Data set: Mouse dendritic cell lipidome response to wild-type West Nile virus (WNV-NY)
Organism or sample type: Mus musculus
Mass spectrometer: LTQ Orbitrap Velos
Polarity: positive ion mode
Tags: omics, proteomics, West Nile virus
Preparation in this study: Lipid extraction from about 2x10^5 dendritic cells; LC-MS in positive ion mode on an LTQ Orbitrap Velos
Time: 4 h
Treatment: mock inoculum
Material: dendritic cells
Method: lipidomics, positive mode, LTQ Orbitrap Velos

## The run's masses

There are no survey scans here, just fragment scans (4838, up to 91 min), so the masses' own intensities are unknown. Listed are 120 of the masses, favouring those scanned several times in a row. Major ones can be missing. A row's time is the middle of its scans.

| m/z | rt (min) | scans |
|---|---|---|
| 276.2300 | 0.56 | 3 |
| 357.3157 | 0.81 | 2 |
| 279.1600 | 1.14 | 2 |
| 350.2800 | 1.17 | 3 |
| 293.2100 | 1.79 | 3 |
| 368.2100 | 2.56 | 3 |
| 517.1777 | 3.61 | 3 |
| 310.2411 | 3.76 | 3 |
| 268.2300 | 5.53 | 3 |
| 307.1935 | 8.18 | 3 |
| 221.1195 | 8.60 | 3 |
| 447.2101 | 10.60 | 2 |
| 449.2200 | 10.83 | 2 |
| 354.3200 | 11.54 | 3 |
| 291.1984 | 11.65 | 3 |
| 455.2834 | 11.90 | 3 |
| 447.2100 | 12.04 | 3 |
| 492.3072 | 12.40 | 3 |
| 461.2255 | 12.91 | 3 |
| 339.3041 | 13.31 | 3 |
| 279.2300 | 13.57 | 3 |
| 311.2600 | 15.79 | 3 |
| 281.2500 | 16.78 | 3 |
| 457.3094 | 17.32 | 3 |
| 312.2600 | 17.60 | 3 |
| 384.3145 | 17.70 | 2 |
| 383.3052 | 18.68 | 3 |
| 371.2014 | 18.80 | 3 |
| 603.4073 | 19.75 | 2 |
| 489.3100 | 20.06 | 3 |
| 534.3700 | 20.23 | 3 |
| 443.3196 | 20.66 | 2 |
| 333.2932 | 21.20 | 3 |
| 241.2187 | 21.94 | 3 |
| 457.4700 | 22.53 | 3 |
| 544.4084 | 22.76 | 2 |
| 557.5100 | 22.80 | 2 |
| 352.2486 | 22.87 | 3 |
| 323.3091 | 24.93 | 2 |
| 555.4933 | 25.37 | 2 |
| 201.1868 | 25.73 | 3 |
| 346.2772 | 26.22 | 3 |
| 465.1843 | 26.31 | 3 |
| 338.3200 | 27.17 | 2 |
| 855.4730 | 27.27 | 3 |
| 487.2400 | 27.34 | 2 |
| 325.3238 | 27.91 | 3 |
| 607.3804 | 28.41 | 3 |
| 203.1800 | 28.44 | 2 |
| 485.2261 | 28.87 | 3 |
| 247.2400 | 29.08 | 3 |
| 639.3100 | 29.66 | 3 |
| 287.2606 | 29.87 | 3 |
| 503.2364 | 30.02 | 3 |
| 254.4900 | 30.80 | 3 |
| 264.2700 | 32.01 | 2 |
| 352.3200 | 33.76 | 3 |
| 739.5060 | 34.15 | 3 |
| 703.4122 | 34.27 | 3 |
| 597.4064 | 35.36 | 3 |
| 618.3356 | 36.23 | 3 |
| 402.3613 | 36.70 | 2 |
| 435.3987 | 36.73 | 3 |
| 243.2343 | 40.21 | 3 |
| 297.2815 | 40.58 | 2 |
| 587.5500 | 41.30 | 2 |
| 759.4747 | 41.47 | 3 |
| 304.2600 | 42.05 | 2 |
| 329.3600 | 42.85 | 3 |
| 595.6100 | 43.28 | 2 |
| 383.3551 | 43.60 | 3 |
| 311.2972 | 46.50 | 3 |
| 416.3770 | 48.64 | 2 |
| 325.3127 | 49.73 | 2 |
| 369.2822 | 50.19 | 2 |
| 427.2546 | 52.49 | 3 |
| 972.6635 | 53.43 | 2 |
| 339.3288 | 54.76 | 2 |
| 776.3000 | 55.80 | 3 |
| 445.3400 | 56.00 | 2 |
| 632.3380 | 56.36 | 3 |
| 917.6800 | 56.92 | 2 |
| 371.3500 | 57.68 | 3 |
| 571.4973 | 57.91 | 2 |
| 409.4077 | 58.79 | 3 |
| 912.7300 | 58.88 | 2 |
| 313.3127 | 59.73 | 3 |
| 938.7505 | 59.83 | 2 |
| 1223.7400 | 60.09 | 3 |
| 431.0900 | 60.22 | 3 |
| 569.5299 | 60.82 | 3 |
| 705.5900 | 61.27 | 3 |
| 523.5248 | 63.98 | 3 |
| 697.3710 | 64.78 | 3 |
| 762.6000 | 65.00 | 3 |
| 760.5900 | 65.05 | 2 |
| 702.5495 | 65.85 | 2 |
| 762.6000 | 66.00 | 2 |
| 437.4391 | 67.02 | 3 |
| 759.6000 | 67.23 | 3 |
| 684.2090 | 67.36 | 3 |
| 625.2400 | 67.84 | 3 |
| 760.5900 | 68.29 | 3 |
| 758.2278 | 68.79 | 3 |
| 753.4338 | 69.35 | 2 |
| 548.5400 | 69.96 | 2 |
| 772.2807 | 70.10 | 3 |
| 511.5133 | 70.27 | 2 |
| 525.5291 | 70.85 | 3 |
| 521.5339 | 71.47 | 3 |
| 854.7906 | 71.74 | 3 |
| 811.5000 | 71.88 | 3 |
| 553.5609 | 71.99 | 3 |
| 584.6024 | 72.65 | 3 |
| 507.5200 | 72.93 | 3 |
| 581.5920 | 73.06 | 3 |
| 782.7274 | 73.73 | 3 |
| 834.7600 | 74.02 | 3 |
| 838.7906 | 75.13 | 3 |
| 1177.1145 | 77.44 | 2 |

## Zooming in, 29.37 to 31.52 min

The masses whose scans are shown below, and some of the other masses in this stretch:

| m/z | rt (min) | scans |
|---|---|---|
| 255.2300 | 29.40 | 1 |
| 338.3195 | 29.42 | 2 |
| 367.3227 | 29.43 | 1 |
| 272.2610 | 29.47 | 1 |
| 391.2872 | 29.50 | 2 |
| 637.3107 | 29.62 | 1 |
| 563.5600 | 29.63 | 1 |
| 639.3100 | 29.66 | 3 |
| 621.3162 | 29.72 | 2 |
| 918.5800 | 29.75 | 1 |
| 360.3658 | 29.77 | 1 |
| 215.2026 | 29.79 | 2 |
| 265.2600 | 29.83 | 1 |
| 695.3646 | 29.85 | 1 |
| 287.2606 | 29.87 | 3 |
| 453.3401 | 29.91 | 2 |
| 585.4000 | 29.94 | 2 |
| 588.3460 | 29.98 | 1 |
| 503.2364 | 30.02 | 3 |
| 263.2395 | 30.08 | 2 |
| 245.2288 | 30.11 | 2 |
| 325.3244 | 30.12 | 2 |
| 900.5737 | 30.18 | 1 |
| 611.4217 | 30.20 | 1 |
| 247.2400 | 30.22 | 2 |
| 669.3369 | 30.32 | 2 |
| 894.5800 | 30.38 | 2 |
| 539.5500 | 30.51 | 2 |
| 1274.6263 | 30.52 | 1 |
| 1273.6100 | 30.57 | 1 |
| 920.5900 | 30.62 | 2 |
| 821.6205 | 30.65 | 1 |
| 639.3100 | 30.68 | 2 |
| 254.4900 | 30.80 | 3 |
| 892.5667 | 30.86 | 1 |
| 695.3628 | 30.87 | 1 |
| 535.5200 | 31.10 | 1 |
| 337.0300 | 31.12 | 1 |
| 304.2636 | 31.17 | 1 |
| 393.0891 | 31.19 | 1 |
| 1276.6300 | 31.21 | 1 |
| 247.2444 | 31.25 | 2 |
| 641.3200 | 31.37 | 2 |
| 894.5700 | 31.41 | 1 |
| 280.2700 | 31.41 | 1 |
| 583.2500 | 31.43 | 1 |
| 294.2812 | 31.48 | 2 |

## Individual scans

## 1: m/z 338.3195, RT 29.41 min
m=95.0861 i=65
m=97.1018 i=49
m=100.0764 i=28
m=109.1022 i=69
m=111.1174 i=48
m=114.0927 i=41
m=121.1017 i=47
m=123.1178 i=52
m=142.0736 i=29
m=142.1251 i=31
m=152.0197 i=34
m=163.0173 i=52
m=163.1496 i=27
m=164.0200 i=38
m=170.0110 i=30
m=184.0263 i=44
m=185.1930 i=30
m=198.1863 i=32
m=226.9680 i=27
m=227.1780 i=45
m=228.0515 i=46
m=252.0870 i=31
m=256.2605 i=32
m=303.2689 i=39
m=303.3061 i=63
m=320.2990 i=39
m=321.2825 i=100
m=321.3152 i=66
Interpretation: Low-mass fragments fit 163.1496 C12H19+, 123.1178 C9H15+, 121.1017 C9H13+, 114.0927 C6H12NO+, 111.1174 C8H15+, 109.1022 C8H13+, 100.0764 C5H10NO+, 97.1018 C7H13+, 95.0861 C7H11+.

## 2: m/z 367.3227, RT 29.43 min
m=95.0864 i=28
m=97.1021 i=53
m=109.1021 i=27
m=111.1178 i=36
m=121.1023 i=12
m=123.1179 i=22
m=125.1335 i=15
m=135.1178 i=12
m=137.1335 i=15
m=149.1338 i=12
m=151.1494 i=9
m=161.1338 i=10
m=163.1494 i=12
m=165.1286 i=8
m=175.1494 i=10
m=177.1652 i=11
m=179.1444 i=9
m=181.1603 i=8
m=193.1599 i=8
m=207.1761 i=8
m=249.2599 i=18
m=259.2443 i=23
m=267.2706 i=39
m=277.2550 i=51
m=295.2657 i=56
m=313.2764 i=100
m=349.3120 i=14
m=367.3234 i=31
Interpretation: Candidate ion formulas, none certain: C23H43O3+ 0.87. Assuming C23H43O3+: peaks explained: 349.3120 C23H41O2+, 313.2764 C19H37O3+, 295.2657 C19H35O2+, 277.2550 C19H33O+, 267.2706 C18H35O+, 249.2599 C18H33+, 207.1761 C14H23O+, 193.1599 C13H21O+, 181.1603 C12H21O+, 179.1444 C12H19O+, 177.1652 C13H21+, 175.1494 C13H19+, 165.1286 C11H17O+, 163.1494 C12H19+, 161.1338 C12H17+, 151.1494 C11H19+, 149.1338 C11H17+, 137.1335 C10H17+, 135.1178 C10H15+, 125.1335 C9H17+, 123.1179 C9H15+, 121.1023 C9H13+, 111.1178 C8H15+, 109.1021 C8H13+, 97.1021 C7H13+, 95.0864 C7H11+. Precursor loses H2O to 349.3120.

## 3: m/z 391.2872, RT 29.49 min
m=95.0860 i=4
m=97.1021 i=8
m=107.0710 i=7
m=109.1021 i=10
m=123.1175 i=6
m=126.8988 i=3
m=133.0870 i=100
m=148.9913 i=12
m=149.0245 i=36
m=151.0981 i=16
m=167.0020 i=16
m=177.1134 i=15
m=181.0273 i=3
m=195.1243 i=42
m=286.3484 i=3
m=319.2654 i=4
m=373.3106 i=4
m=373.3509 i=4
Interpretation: Ion formula probably C24H39O4+. (p = 0.53).
Peaks:
97.1021 C7H13+
107.0710 C4H11O3+
109.1021 C8H13+
123.1175 C9H15+
149.0245 C8H5O3+
151.0981 C6H15O4+
319.2654 C21H35O2+ (loss of C3H4O2)

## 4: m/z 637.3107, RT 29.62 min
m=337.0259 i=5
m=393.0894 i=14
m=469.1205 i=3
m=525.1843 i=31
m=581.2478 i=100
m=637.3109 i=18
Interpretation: Ion formula probably C33H51O8P2+. Another ion of the same compound would help confirm this. (p = 0.68).
Peaks:
337.0259 C11H15O8P2+
393.0894 C15H23O8P2+
525.1843 C25H35O8P2+
581.2478 C29H43O8P2+ (loss of C4H8)
637.3109 precursor

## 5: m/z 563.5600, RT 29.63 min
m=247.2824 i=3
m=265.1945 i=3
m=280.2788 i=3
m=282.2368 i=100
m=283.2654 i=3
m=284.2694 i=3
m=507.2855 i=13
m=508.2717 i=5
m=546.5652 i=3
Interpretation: Candidate ion formulas, none certain: C41H71+ 0.17.

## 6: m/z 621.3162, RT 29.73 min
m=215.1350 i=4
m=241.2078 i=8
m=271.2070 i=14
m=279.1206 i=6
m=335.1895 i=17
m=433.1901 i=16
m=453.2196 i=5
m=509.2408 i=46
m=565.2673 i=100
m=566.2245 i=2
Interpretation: The ion is C33H51O7P2+. This scan alone may not settle the call.

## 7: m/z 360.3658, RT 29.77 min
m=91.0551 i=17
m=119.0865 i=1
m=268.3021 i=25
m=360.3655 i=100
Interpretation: [M]+ of C25H46N: Cetalkonium, CCCCCCCCCCCCCCCC[N+](C)(C)Cc1ccccc1, or an isomer much like it. (p = 0.96). Likely class: Benzene and substituted derivatives.
Peaks:
91.0551 C7H7+
268.3021 C18H38N+ (loss of C7H8)
360.3655 precursor
Structure candidates for C25H46N [M]+, most likely first:
Cetalkonium, CCCCCCCCCCCCCCCC[N+](C)(C)Cc1ccccc1 (48%)
none of these (52%)

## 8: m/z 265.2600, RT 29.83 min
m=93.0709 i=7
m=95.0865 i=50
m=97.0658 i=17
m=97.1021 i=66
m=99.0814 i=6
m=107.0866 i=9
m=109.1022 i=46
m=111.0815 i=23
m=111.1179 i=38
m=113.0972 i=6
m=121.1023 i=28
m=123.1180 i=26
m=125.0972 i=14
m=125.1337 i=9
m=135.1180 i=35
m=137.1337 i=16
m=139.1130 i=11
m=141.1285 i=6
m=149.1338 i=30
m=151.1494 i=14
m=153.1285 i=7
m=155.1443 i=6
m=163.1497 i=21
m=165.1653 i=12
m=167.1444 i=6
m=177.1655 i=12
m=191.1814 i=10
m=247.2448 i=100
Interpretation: Not annotated.

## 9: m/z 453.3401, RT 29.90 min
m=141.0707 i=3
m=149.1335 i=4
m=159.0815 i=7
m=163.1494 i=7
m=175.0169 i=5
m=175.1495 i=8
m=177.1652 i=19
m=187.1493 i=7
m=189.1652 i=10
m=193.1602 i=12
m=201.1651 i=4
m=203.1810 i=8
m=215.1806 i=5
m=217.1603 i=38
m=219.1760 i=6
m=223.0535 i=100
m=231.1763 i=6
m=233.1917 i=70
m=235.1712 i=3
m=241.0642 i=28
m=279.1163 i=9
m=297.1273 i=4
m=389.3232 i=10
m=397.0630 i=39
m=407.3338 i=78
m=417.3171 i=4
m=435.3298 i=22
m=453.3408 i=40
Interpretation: Precursor loses H2O to 435.3298, CH2O2 to 407.3338. Low-mass fragments fit 163.1494 C12H19+.

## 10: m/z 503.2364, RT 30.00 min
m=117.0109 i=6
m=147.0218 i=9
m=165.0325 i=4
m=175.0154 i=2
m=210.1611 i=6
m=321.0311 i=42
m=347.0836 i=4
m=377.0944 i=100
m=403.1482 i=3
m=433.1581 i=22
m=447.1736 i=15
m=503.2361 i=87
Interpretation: Candidate ion formulas, none certain: C29H37NaO4P+ 0.19. Precursor loses C4H8 to 447.1736.

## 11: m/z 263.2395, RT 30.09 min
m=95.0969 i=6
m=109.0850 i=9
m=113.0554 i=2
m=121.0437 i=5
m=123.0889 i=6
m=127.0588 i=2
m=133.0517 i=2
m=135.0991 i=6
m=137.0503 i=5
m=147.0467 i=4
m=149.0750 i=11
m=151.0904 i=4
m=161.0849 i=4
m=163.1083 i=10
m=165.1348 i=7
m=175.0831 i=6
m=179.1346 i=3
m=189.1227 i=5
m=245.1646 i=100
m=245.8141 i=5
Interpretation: The ion is C18H31O+. This scan alone may not settle the call. Much of the strong signal is not assigned to this ion.

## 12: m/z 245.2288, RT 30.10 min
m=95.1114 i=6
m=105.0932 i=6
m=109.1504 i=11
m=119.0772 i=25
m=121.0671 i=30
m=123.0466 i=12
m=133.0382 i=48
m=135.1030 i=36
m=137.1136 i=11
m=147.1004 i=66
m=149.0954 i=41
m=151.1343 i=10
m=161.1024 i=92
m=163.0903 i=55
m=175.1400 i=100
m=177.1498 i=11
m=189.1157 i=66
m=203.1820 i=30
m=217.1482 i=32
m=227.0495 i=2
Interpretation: The ion is C18H29+. Another ion of the same compound would help confirm this. Much of the strong signal is not assigned to this ion.

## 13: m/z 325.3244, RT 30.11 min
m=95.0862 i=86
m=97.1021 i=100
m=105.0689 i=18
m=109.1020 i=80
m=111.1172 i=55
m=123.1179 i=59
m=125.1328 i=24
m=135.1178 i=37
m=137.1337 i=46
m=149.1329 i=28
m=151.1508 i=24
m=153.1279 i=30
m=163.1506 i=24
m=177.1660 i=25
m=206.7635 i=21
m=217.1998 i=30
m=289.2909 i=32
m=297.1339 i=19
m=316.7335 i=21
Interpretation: Candidate ion formulas, none certain: C20H41N2O+ 0.48. Low-mass fragments fit 137.1337 C10H17+, 123.1179 C9H15+, 111.1172 C8H15+, 109.1020 C8H13+, 97.1021 C7H13+, 95.0862 C7H11+.

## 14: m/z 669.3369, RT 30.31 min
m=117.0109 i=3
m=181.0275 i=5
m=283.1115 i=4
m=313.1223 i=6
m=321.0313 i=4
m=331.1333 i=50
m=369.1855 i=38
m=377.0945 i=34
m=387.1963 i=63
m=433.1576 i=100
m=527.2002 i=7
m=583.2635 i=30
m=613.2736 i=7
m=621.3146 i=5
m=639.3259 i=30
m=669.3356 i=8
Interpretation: Candidate ion formulas, none certain: C34H55O9P2+ 0.19. Precursor loses CH2O to 639.3259.

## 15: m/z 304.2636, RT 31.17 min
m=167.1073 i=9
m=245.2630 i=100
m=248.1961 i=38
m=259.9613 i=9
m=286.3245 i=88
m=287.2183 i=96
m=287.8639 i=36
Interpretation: Ion formula probably C18H35NNaO+. Another ion of the same compound would help confirm this.

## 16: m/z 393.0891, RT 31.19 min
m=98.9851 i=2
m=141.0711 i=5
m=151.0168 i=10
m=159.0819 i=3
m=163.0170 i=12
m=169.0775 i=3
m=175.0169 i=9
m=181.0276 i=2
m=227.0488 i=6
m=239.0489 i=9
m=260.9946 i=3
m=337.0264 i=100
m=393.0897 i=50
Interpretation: Precursor loses C4H8 to 337.0264. Low-mass fragments fit 141.0711 C11H9+.

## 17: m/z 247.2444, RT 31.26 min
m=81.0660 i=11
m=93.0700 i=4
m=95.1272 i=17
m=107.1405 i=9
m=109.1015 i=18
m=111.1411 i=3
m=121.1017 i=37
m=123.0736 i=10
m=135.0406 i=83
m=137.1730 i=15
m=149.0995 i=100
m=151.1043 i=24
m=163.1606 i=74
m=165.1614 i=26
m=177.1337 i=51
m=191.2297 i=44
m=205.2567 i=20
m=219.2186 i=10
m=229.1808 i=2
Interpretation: The ion is C18H31+. This scan alone may not settle the call. Much of the strong signal is not assigned to this ion.

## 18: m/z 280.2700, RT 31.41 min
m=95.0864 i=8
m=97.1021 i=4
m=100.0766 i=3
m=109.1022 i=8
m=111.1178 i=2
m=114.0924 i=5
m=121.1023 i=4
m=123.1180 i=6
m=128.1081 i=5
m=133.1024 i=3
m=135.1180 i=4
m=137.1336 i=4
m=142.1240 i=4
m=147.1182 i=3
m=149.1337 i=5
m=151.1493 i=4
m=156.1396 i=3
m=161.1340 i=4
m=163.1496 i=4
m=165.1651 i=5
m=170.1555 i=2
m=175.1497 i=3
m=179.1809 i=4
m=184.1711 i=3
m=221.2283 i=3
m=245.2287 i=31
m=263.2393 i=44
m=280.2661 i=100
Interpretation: Unassigned.

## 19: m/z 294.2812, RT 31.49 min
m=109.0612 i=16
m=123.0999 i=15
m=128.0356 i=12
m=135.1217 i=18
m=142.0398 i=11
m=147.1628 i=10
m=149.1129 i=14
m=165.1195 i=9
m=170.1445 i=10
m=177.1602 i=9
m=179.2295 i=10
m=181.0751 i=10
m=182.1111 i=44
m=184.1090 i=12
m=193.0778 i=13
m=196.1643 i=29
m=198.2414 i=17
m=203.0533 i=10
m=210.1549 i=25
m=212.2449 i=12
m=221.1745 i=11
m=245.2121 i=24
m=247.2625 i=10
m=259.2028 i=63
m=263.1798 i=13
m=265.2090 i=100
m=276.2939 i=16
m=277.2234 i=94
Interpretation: Unknown.

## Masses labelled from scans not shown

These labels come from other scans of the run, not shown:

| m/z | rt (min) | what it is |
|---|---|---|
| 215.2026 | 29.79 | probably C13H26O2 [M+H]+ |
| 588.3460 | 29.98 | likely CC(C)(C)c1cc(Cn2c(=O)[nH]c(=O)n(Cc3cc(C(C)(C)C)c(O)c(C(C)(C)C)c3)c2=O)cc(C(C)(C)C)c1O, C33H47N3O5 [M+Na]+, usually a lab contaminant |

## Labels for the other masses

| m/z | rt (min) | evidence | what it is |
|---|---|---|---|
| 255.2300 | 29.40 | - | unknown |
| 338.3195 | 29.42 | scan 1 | unknown |
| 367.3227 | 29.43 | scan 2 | unknown |
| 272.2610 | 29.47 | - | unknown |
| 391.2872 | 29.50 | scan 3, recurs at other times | tentatively C24H39O4+ (perhaps background, or a peak's tail) |
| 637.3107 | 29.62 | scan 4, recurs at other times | tentatively C33H51O8P2+ (perhaps background, or a peak's tail) |
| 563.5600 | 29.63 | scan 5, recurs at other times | unknown (perhaps background, or a peak's tail) |
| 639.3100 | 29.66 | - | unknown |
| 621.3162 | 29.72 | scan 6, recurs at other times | probably C33H51O7P2+ (perhaps background, or a peak's tail) |
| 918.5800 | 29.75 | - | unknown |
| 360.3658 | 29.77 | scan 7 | Cetalkonium or an isomer, C25H46N [M]+, usually a lab contaminant |
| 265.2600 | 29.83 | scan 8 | unknown |
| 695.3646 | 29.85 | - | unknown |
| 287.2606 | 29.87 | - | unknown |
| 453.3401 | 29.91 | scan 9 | unknown |
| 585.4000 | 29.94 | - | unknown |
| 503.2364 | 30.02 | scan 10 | unknown |
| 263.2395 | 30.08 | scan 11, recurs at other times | probably C18H31O+ (the spectrum may be mixed) (perhaps background, or a peak's tail) |
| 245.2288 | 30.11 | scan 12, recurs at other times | probably C18H29+ (the spectrum may be mixed) (perhaps background, or a peak's tail) |
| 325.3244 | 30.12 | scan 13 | unknown |
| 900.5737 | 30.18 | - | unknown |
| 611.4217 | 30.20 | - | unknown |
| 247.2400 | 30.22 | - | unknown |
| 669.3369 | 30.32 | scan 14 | unknown |
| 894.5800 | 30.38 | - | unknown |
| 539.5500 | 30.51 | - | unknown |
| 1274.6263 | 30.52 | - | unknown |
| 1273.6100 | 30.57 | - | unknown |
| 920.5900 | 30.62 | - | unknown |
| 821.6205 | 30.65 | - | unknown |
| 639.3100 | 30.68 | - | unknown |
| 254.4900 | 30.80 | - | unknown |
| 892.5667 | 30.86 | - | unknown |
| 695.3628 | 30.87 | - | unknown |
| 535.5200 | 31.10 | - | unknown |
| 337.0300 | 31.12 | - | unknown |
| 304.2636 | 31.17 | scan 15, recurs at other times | tentatively C18H35NNaO+ (perhaps background, or a peak's tail) |
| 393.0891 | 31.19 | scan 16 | unknown |
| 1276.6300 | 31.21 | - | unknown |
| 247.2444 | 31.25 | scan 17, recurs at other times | probably C18H31+ (the spectrum may be mixed) (perhaps background, or a peak's tail) |
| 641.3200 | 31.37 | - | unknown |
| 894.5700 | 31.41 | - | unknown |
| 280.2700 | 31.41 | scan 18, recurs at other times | unknown (perhaps background, or a peak's tail) |
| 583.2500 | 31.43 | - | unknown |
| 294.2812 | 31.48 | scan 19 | unknown |